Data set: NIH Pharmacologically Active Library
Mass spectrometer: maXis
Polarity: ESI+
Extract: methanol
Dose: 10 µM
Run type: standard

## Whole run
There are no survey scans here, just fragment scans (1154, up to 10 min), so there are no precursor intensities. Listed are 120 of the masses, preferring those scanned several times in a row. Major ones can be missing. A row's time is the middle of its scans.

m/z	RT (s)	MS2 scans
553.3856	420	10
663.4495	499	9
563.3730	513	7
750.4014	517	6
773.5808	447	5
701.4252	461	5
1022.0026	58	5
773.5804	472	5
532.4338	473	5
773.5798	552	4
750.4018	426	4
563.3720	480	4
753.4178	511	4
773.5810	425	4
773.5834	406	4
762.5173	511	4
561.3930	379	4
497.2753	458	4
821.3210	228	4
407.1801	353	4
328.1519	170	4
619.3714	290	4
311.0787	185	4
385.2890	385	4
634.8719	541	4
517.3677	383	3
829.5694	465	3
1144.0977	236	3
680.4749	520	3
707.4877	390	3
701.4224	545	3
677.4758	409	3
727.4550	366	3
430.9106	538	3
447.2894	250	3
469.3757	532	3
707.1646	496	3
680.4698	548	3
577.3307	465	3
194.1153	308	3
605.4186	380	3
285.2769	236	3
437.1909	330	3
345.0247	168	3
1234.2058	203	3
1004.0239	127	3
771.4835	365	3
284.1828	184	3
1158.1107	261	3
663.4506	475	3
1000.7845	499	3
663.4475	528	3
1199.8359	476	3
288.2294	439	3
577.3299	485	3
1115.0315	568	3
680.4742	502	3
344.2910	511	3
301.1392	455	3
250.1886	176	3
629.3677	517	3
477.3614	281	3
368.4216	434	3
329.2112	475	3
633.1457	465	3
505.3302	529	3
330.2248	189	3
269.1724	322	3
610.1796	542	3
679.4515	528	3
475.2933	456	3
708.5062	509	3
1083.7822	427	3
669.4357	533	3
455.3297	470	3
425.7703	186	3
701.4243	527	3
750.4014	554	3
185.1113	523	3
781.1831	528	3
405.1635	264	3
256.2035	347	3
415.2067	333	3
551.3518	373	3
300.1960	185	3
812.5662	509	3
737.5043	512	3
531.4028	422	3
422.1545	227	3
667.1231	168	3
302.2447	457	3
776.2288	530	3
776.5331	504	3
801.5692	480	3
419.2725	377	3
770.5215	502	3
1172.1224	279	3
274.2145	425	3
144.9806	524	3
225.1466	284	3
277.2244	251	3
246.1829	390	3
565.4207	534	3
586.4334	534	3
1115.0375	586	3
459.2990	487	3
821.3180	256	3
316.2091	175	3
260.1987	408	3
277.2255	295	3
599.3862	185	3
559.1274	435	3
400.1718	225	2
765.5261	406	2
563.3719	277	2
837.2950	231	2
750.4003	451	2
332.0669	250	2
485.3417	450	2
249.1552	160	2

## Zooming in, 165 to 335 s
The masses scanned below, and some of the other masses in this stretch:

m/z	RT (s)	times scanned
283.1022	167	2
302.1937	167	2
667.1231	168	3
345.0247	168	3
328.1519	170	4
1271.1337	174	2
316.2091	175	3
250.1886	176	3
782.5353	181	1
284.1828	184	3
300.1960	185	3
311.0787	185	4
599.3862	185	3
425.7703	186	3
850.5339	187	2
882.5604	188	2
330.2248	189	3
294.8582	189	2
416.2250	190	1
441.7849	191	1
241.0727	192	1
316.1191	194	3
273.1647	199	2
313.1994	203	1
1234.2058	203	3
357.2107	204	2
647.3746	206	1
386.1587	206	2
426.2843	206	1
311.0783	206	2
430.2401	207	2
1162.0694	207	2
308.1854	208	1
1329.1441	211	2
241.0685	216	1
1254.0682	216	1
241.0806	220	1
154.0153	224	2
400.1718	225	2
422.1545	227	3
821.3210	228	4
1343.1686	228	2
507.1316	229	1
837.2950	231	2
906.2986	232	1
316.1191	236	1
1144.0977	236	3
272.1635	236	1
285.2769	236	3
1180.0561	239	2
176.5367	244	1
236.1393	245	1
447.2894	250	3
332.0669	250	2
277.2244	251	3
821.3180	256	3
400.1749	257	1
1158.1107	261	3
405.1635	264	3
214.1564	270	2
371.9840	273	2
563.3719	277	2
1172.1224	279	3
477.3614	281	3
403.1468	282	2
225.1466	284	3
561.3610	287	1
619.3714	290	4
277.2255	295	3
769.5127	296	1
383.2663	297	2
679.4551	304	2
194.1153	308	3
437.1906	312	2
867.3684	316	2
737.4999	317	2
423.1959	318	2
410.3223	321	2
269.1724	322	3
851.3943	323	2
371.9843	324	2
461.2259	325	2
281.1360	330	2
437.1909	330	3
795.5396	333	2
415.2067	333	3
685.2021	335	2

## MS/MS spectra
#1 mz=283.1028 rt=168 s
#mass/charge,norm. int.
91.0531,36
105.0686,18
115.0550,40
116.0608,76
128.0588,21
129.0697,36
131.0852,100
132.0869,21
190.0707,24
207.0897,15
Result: [M+H]+ of C12H18N4S2; a weak lead is PIBTU, N=C(N)SCCc1cccc(CCSC(=N)N)c1 or something close to it. (p = 0.70).
Structure candidates for C12H18N4S2 [M+H]+, most likely first: 22% PIBTU, N=C(N)SCCc1cccc(CCSC(=N)N)c1; 20% S,s'-(1,4-phenylene-bis(1,2-ethanediyl))bis-isothiourea, N=C(N)SCCc1ccc(CCSC(=N)N)cc1; 58% none of these
Annotated peaks: 91.0531 C7H7+; 105.0686 C8H9+; 115.0550 C9H7+; 129.0697 C10H9+; 131.0852 C10H11+; 190.0707 C8H16NS2+

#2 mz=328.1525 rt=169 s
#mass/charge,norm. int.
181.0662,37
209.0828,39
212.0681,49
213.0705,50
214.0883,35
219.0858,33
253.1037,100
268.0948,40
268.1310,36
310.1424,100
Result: Tentatively Naloxone, C=CCN1CCC23c4c5ccc(O)c4OC2C(=O)CCC3(O)C1C5 (C19H21NO4, [M+H]+). (p = 0.61). Class: Phenanthrenes and derivatives.
Structure candidates for C19H21NO4 [M+H]+, most likely first: 61% Naloxone, C=CCN1CCC23c4c5ccc(O)c4OC2C(=O)CCC3(O)C1C5; 4% O=C1CCC2(O)C3Cc4ccc(O)c5c4C2(CCN3C2CC2)C1O5; 35% none of these
Annotated peaks: 181.0662 C13H9O+; 212.0681 C13H10NO2+; 213.0705 C17H9+; 268.0948 C16H14NO3+; 268.1310 C17H18NO2+; 310.1424 C19H20NO3+

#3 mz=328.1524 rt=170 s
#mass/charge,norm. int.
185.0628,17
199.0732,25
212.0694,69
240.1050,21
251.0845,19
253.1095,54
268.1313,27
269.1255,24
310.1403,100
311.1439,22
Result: Tentatively Naloxone, C=CCN1CCC23c4c5ccc(O)c4OC2C(=O)CCC3(O)C1C5 (C19H21NO4, [M+H]+). (p = 0.57). Class: Phenanthrenes and derivatives.
Structure candidates for C19H21NO4 [M+H]+, most likely first: 57% Naloxone, C=CCN1CCC23c4c5ccc(O)c4OC2C(=O)CCC3(O)C1C5; 8% C=CCN1CCC23c4c5ccc(O)c4CC1C2(O)CCC(=O)C3O5; 5% O=C1CCC2(O)C3Cc4ccc(O)c5c4C2(CCN3C2CC2)C1O5; 30% none of these
Annotated peaks: 199.0732 C13H11O2+; 212.0694 C13H10NO2+; 268.1313 C17H18NO2+; 310.1403 C19H20NO3+

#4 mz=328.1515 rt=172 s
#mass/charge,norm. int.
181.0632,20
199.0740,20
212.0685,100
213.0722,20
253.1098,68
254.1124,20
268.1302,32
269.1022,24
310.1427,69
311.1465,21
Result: Tentatively Naloxone, C=CCN1CCC23c4c5ccc(O)c4OC2C(=O)CCC3(O)C1C5 (C19H21NO4, [M+H]+). (p = 0.57). Class: Phenanthrenes and derivatives.
Structure candidates for C19H21NO4 [M+H]+, most likely first: 57% Naloxone, C=CCN1CCC23c4c5ccc(O)c4OC2C(=O)CCC3(O)C1C5; 9% C=CCN1CCC23c4c5ccc(O)c4CC1C2(O)CCC(=O)C3O5; 6% O=C1CCC2(O)C3Cc4ccc(O)c5c4C2(CCN3C2CC2)C1O5; 3% C=CN1CCC23c4c5ccc(OC)c4OC2C(=O)CCC3(O)C1C5; 25% none of these
Annotated peaks: 181.0632 C13H9O+; 199.0740 C13H11O2+; 212.0685 C13H10NO2+; 268.1302 C17H18NO2+; 310.1427 C19H20NO3+

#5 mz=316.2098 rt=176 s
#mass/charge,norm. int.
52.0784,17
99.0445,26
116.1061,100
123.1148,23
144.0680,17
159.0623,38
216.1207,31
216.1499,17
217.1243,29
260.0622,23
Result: Best ion formula, uncertain: C16H30NO5+. This scan alone may not settle the call. Much of the strong signal is not assigned to this ion.

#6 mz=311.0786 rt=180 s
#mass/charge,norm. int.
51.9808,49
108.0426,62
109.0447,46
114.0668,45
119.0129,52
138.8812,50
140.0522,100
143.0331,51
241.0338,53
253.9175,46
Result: Best ion formula, uncertain: C12H15N4O4S+. This scan alone may not settle the call. (p = 0.73).
Structure candidates for C12H14N4O4S [M+H]+, most likely first: 36% Sulfadoxine, COc1ncnc(NS(=O)(=O)c2ccc(N)cc2)c1OC; 11% Sulfadimethoxine, COc1cc(NS(=O)(=O)c2ccc(N)cc2)nc(OC)n1; 53% none of these
Annotated peaks: 114.0668 C4H8N3O+; 140.0522 C7H10NS+

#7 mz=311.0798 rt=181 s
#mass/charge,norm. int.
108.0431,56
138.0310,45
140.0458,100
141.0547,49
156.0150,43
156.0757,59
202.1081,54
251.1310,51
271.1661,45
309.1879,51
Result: Tentatively Sulfadoxine, COc1ncnc(NS(=O)(=O)c2ccc(N)cc2)c1OC (C12H14N4O4S, [M+H]+). (p = 0.57). Class: Benzene and substituted derivatives.
Structure candidates for C12H14N4O4S [M+H]+, most likely first: 57% Sulfadoxine, COc1ncnc(NS(=O)(=O)c2ccc(N)cc2)c1OC; 20% Sulfadimethoxine, COc1cc(NS(=O)(=O)c2ccc(N)cc2)nc(OC)n1; 4% sulphamoprine, COc1cc(OC)nc(NS(=O)(=O)c2ccc(N)cc2)n1; 19% none of these
Annotated peaks: 108.0431 C6H6NO+; 140.0458 C5H6N3O2+; 141.0547 C7H9O3+; 156.0757 C6H10N3O2+

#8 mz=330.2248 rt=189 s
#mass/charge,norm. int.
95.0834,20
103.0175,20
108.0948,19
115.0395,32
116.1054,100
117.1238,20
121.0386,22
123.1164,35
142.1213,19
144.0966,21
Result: C17H32NO5+; most likely C17H31NO5 as [M+H]+. No structure assigned. This scan alone may not settle the call. (p = 0.75).
Annotated peaks: 95.0834 C7H11+; 115.0395 C5H7O3+; 116.1054 C6H14NO+; 123.1164 C9H15+; 142.1213 C8H16NO+

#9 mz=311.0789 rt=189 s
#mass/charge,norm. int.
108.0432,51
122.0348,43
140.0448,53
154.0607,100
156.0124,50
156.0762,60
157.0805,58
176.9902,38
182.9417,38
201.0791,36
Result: Tentatively Sulfadoxine, COc1ncnc(NS(=O)(=O)c2ccc(N)cc2)c1OC (C12H14N4O4S, [M+H]+).

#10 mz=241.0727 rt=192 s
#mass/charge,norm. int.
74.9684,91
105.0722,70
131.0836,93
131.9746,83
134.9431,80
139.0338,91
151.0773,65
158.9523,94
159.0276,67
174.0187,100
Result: Best ion formula, uncertain: C10H10N4NaO2+. This ion alone may not settle the call. Much of the strong signal is not assigned to this ion.

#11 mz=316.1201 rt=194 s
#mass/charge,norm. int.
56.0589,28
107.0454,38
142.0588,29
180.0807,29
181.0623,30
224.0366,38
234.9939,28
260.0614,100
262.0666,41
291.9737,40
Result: Best ion formula, uncertain: C17H19ClN3O+. Much of the strong signal is not assigned to this ion.

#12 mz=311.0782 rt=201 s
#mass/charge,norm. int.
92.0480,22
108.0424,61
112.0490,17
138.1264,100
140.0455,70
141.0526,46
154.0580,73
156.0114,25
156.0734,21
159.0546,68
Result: Best ion formula, uncertain: C12H15N4O4S+. (p = 0.90). Class: Benzene and substituted derivatives.
Annotated peaks: 92.0480 C6H6N+; 112.0490 C4H6N3O+; 140.0455 C5H6N3O2+; 156.0114 C6H6NO2S+; 159.0546 C9H7N2O+

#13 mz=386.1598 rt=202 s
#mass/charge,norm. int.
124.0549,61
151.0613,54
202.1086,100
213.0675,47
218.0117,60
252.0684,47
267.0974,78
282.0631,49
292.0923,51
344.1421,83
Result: Best ion formula, uncertain: C21H24NO6+. (p = 0.55).
Structure candidates for C21H23NO6 [M+H]+, most likely first: 32% Colchiceine, COc1cc2c(c(OC)c1OC)-c1ccc(O)c(=O)cc1C(NC(C)=O)CC2; 6% 2-Demethylcolchicine, COc1cc2c(c(OC)c1O)-c1ccc(OC)c(=O)cc1C(NC(C)=O)CC2; 4% 3-Desmethylcolchicine, COc1c(O)cc2c(c1OC)-c1ccc(OC)c(=O)cc1C(NC(C)=O)CC2; 58% none of these
Annotated peaks: 151.0613 C5H11O5+; 202.1086 C9H16NO4+

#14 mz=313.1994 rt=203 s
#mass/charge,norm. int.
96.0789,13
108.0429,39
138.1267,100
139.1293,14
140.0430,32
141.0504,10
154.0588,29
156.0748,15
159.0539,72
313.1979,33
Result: Tentatively Granisetron, CN1C2CCCC1CC(NC(=O)c1nn(C)c3ccccc13)C2 (C18H24N4O, [M+H]+). (p = 0.61). Class: Benzopyrazoles.
Structure candidates for C18H24N4O [M+H]+, most likely first: 61% Granisetron, CN1C2CCCC1CC(NC(=O)c1nn(C)c3ccccc13)C2; 4% CN1C2CCCC1CC(NC(=O)c1c3ccccc3nn1C)C2; 35% none of these
Annotated peaks: 96.0789 C6H10N+; 138.1267 C9H16N+; 159.0539 C9H7N2O+; 313.1979 C18H25N4O+ precursor

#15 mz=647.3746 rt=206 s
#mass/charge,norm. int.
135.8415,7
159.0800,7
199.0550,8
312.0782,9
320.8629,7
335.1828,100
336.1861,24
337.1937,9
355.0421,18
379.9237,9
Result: Comes out with scan 14, and the two masses fit one molecule, C18H24N4O, as [M+H]+ there and [2M+Na]+ here. [2M+Na]+ of C18H24N4O; probably Granisetron, CN1C2CCCC1CC(NC(=O)c1nn(C)c3ccccc13)C2 or a near isomer. This ion alone may not settle the call. (p = 0.73).
Annotated peaks: 159.0800 C11H11O+

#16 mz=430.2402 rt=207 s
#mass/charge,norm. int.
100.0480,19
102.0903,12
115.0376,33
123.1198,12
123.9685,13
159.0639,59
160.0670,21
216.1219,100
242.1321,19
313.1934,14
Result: [M+H]+ of C21H35NO8, probably COC(=O)CCC(=O)OCCN1C(C)(C)CC(OC(=O)CCC(=O)OC)CC1(C)C. This scan alone may not settle the call. (p = 0.73).
Structure candidates for C21H35NO8 [M+H]+, most likely first: 73% COC(=O)CCC(=O)OCCN1C(C)(C)CC(OC(=O)CCC(=O)OC)CC1(C)C; 27% none of these
Annotated peaks: 102.0903 C5H12NO+; 115.0376 C5H7O3+ (*C(=O)CCC(=O)OC); 159.0639 C7H11O4+ (*CCOC(=O)CCC(=O)OC); 216.1219 C10H18NO4+

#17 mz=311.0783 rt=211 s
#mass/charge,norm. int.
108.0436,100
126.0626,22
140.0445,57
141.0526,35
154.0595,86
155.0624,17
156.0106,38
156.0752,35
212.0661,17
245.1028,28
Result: [M+H]+ of C12H14N4O4S, probably Sulfadoxine, COc1ncnc(NS(=O)(=O)c2ccc(N)cc2)c1OC. (p = 0.77). Class: Benzene and substituted derivatives.
Structure candidates for C12H14N4O4S [M+H]+, most likely first: 77% Sulfadoxine, COc1ncnc(NS(=O)(=O)c2ccc(N)cc2)c1OC; 11% Sulfadimethoxine, COc1cc(NS(=O)(=O)c2ccc(N)cc2)nc(OC)n1; 3% 4-amino-N-(4,5-dimethoxypyrimidin-2-yl)benzenesulfonamide, COc1cnc(NS(=O)(=O)c2ccc(N)cc2)nc1OC; 9% none of these
Annotated peaks: 108.0436 C6H6NO+; 140.0445 C5H6N3O2+; 154.0595 C6H8N3O2+ (*Nc1ncnc(OC)c1OC); 156.0106 C6H6NO2S+ (*S(=O)(=O)c1ccc(N)cc1); 156.0752 C6H10N3O2+ (*Nc1ncnc(OC)c1OC); 212.0661 C8H10N3O4+; 245.1028 C12H13N4O2+

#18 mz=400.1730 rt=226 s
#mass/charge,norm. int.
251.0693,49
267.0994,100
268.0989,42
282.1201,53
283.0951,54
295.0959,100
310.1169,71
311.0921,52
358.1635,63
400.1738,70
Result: Tentatively Colchicine, COc1cc2c(c(OC)c1OC)-c1ccc(OC)c(=O)cc1C(NC(C)=O)CC2 (C22H25NO6, [M+H]+). (p = 0.56). Class: Tropones.
Structure candidates for C22H25NO6 [M+H]+, most likely first: 56% Colchicine, COc1cc2c(c(OC)c1OC)-c1ccc(OC)c(=O)cc1C(NC(C)=O)CC2; 17% COc1cc2c(c(OC)c1OC)-c1ccc(=O)c(OC)cc1C(NC(C)=O)CC2; 7% COc1cc2c(c(OC)c1OC)-c1ccc(OC)c(=O)cc1CC(NC(C)=O)C2; 7% COC1=CC2=C(C1=O)C1C(NC(C)=O)CCc3cc(OC)c(OC)c(OC)c3C21; 4% COc1cc2c(c(OC)c1OC)CCC(NC(C)=O)c1cc(=O)c(OC)ccc1-2; 9% none of these
Annotated peaks: 251.0693 C16H11O3+; 267.0994 C17H15O3+; 268.0989 C16H14NO3+; 283.0951 C17H15O4+; 295.0959 C18H15O4+; 311.0921 C18H15O5+; 358.1635 C20H24NO5+; 400.1738 C22H26NO6+ precursor

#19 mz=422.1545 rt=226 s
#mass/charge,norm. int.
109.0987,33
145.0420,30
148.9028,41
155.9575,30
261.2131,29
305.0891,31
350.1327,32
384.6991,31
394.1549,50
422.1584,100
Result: Appears at about the same time as scan 18, and together they fit one molecule, C22H25NO6, as [M+H]+ there and [M+Na]+ here. The ion is then C22H25NNaO6+.

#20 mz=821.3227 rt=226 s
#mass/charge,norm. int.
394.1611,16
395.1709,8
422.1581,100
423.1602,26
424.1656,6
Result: Appears at about the same time as scan 18, and the two masses fit one molecule, C22H25NO6, as [M+H]+ there and [2M+Na]+ here. [2M+Na]+ of C22H25NO6; probably Colchicine, COc1cc2c(c(OC)c1OC)-c1ccc(OC)c(=O)cc1C(NC(C)=O)CC2 or a near isomer. This ion alone may not settle the call. (p = 0.82)

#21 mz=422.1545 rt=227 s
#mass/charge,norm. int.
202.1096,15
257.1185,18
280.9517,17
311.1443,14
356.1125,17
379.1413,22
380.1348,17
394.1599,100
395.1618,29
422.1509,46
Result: Appears at about the same time as scan 20, and the two masses fit one molecule, C22H25NO6, as [2M+Na]+ there and [M+Na]+ here. [M+Na]+ of C22H25NO6; probably Colchicine, COc1cc2c(c(OC)c1OC)-c1ccc(OC)c(=O)cc1C(NC(C)=O)CC2 or a near isomer. (p = 0.86). Class: Tropones. This ion alone may not settle the call.
Annotated peaks: 257.1185 C16H17O3+; 311.1443 C16H23O6+; 394.1599 C21H25NNaO5+

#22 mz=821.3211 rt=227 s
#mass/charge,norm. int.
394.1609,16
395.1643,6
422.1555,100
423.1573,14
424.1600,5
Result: Comes out with scan 18, and together they fit one molecule, C22H25NO6, as [M+H]+ there and [2M+Na]+ here. [2M+Na]+ of C22H25NO6; probably Colchicine, COc1cc2c(c(OC)c1OC)-c1ccc(OC)c(=O)cc1C(NC(C)=O)CC2 or a near isomer. This ion alone may not settle the call. (p = 0.76)

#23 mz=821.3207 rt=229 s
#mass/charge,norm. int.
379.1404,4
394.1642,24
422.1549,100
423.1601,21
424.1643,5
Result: Comes out with scan 18, and together they fit one molecule, C22H25NO6, as [M+H]+ there and [2M+Na]+ here. [2M+Na]+ of C22H25NO6; probably Colchicine, COc1cc2c(c(OC)c1OC)-c1ccc(OC)c(=O)cc1C(NC(C)=O)CC2 or a near isomer. This ion alone may not settle the call. (p = 0.79)

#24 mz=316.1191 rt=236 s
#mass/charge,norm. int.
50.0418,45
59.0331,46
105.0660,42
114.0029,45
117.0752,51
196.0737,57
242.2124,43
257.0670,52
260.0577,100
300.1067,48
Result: Tentatively Bumetrizole, Cc1cc(-n2nc3ccc(Cl)cc3n2)c(O)c(C(C)(C)C)c1 (C17H18ClN3O, [M+H]+). Much of the strong signal is not assigned to this ion.

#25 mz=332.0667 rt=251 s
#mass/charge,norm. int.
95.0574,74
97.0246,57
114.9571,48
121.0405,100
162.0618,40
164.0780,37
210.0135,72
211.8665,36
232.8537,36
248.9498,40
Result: [M+H]+ of C15H13N3O4S; a weak lead is Piroxicam, CN1C(C(=O)Nc2ccccn2)=C(O)c2ccccc2S1(=O)=O or something close to it.

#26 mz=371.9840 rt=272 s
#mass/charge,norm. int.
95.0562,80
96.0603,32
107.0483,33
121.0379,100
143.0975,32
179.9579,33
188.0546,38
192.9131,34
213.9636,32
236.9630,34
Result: Tentatively Lornoxicam, CN1C(C(=O)Nc2ccccn2)=C(O)c2sc(Cl)cc2S1(=O)=O (C13H10ClN3O4S2, [M+H]+).

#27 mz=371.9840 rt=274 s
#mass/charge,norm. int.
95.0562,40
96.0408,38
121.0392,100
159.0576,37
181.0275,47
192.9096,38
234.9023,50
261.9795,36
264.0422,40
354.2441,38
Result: [M+H]+ of C13H10ClN3O4S2, probably Lornoxicam, CN1C(C(=O)Nc2ccccn2)=C(O)c2sc(Cl)cc2S1(=O)=O. (p = 0.79).
Structure candidates for C13H10ClN3O4S2 [M+H]+, most likely first: 79% Lornoxicam, CN1C(C(=O)Nc2ccccn2)=C(O)c2sc(Cl)cc2S1(=O)=O; 21% none of these

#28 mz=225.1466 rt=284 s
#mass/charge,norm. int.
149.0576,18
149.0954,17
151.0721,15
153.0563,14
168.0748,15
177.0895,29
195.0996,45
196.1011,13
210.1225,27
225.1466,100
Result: Best ion formula, uncertain: C13H21O3+. This scan alone may not settle the call. (p = 0.76).
Annotated peaks: 149.0954 C10H13O+; 177.0895 C11H13O2+; 195.0996 C11H15O3+; 225.1466 C13H21O3+ precursor

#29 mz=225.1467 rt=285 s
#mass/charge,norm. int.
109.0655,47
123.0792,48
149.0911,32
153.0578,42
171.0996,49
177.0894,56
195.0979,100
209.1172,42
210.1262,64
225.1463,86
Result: Best ion formula, uncertain: C13H21O3+. This scan alone may not settle the call. Much of the strong signal is not assigned to this ion.

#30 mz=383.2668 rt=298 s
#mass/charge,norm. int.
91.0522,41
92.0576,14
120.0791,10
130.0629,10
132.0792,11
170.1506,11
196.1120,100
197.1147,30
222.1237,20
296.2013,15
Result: Best ion formula, uncertain: C24H35N2O2+. (p = 0.58).
Annotated peaks: 91.0522 C7H7+; 120.0791 C8H10N+; 130.0629 C9H8N+; 132.0792 C9H10N+; 196.1120 C14H14N+; 296.2013 C20H26NO+

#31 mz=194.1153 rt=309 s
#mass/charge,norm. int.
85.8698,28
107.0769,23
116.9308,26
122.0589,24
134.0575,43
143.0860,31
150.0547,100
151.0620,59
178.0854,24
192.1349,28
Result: Tentatively Ethyl 4-(dimethylamino)benzoate, CCOC(=O)c1ccc(N(C)C)cc1 (C11H15NO2, [M+H]+). (p = 0.56).
Structure candidates for C11H15NO2 [M+H]+, most likely first: 56% Ethyl 4-(dimethylamino)benzoate, CCOC(=O)c1ccc(N(C)C)cc1; 44% none of these
Annotated peaks: 122.0589 C7H8NO+; 150.0547 C8H8NO2+; 178.0854 C10H12NO2+

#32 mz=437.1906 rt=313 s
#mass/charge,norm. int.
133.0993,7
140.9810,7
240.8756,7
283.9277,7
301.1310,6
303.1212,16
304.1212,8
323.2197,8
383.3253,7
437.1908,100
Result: Best ion formula, uncertain: C24H30NaO6+. This ion alone may not settle the call.

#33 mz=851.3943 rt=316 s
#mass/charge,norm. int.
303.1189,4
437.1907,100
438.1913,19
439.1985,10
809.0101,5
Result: Best ion formula, uncertain: C48H60NaO12+. (p = 0.67)

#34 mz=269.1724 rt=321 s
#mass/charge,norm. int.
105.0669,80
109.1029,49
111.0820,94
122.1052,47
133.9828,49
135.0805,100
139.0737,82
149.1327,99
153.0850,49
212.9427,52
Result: Best ion formula, uncertain: C15H25O4+. This scan alone may not settle the call. Much of the strong signal is not assigned to this ion.

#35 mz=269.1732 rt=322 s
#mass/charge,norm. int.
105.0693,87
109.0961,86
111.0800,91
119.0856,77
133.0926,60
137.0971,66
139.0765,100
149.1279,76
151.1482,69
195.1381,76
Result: Best ion formula, uncertain: C15H25O4+. Much of the strong signal is not assigned to this ion.

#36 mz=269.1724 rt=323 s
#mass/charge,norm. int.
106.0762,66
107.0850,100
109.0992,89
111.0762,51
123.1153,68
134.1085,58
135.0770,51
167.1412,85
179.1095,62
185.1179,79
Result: Best ion formula, uncertain: C15H25O4+. This scan alone may not settle the call. (p = 0.78).
Annotated peaks: 107.0850 C8H11+; 109.0992 C8H13+; 123.1153 C9H15+; 167.1412 C11H19O+; 185.1179 C10H17O3+

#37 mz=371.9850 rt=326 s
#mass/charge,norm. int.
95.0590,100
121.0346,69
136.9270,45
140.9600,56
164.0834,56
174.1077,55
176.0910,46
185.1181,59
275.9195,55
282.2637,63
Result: Tentatively Lornoxicam, CN1C(C(=O)Nc2ccccn2)=C(O)c2sc(Cl)cc2S1(=O)=O (C13H10ClN3O4S2, [M+H]+). Much of the strong signal is not assigned to this ion.

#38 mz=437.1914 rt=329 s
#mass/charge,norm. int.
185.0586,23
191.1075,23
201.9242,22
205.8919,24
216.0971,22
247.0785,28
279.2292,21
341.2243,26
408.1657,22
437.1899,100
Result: Best ion formula, uncertain: C24H30NaO6+. This ion alone may not settle the call. Much of the strong signal is not assigned to this ion.

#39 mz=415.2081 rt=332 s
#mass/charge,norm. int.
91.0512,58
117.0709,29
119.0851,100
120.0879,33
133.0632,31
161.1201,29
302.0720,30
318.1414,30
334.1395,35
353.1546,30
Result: Best ion formula, uncertain: C24H31O6+. This scan alone may not settle the call. Much of the strong signal is not assigned to this ion.

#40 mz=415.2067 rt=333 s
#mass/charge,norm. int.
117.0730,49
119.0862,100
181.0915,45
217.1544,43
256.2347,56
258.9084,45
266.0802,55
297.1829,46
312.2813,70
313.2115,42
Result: Best ion formula, uncertain: C26H27N2O3+. This scan alone may not settle the call. Much of the strong signal is not assigned to this ion.

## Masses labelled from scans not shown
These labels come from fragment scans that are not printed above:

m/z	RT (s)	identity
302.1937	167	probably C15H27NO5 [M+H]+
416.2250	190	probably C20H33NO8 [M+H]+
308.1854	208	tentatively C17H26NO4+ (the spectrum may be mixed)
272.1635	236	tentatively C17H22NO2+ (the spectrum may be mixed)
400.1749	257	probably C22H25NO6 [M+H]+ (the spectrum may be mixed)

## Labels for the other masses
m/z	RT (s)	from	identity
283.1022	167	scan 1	tentatively PIBTU or an isomer, C12H18N4S2 [M+H]+
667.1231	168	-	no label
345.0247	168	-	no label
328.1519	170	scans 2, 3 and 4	tentatively Naloxone, C19H21NO4 [M+H]+
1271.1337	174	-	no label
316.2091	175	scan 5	tentatively C16H30NO5+ (the spectrum may be mixed)
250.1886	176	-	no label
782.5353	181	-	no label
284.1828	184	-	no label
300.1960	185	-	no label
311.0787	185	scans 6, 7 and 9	tentatively Sulfadoxine, C12H14N4O4S [M+H]+, often an added standard
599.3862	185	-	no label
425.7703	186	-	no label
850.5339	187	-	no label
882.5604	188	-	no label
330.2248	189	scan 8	probably C17H31NO5 [M+H]+
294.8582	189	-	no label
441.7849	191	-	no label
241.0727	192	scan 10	tentatively C10H10N4NaO2+ (the spectrum may be mixed)
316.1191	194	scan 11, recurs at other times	tentatively C17H19ClN3O+ (the spectrum may be mixed) (perhaps background, or a peak's tail)
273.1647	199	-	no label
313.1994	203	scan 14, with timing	probably [M+H]+ of the molecule that gives 647.3746 (likely Granisetron or an isomer)
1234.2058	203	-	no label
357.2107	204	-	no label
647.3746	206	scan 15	likely Granisetron or an isomer, C18H24N4O [2M+Na]+
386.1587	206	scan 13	tentatively C21H24NO6+
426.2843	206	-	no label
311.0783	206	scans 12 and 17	likely Sulfadoxine, C12H14N4O4S [M+H]+, often an added standard
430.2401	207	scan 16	likely COC(=O)CCC(=O)OCCN1C(C)(C)CC(OC(=O)CCC(=O)OC)CC1(C)C, C21H35NO8 [M+H]+, usually a lab contaminant
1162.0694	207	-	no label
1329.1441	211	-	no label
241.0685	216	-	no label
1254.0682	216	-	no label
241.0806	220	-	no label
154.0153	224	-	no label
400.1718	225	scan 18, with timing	probably [M+H]+ of the molecule that gives 422.1545 (likely Colchicine or an isomer)
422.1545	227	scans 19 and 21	likely Colchicine or an isomer, C22H25NO6 [M+Na]+
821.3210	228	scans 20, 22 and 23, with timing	probably [2M+Na]+ of the molecule that gives 422.1545 (likely Colchicine or an isomer)
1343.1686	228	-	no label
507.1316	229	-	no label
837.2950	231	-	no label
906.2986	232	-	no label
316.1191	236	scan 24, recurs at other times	tentatively Bumetrizole, C17H18ClN3O [M+H]+ (the spectrum may be mixed), usually a lab contaminant (perhaps background, or a peak's tail)
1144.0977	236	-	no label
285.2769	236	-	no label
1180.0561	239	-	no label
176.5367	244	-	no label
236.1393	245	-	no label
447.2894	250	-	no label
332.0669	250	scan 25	tentatively Piroxicam or an isomer, C15H13N3O4S [M+H]+
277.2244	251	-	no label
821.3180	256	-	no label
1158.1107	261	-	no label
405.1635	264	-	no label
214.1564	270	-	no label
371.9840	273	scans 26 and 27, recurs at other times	likely Lornoxicam, C13H10ClN3O4S2 [M+H]+ (perhaps background, or a peak's tail)
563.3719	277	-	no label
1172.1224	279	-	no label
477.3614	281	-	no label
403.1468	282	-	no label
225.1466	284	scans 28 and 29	tentatively C13H21O3+
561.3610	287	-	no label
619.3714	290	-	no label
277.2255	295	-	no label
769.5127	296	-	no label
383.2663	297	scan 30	tentatively C24H35N2O2+
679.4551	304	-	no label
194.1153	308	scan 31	tentatively Ethyl 4-(dimethylamino)benzoate, C11H15NO2 [M+H]+
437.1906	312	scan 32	tentatively C24H30NaO6+
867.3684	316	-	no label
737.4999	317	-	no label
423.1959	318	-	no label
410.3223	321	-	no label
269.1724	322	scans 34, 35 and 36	tentatively C15H25O4+ (the spectrum may be mixed)
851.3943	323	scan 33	tentatively C48H60NaO12+
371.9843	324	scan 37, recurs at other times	tentatively Lornoxicam, C13H10ClN3O4S2 [M+H]+ (the spectrum may be mixed) (perhaps background, or a peak's tail)
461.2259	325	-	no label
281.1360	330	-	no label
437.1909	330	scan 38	tentatively C24H30NaO6+ (the spectrum may be mixed)
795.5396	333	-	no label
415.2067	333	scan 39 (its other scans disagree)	tentatively C24H31O6+ (the spectrum may be mixed)
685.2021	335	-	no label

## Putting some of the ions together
- At 206 s, 2 masses probably come from one molecule, likely Granisetron or an isomer (C18H24N4O): 647.3746 [2M+Na]+ and 313.1994 [M+H]+.
- At 227 s, 3 masses probably come from one molecule, likely Colchicine or an isomer (C22H25NO6): 422.1545 [M+Na]+, 400.1718 [M+H]+ and 821.3210 [2M+Na]+.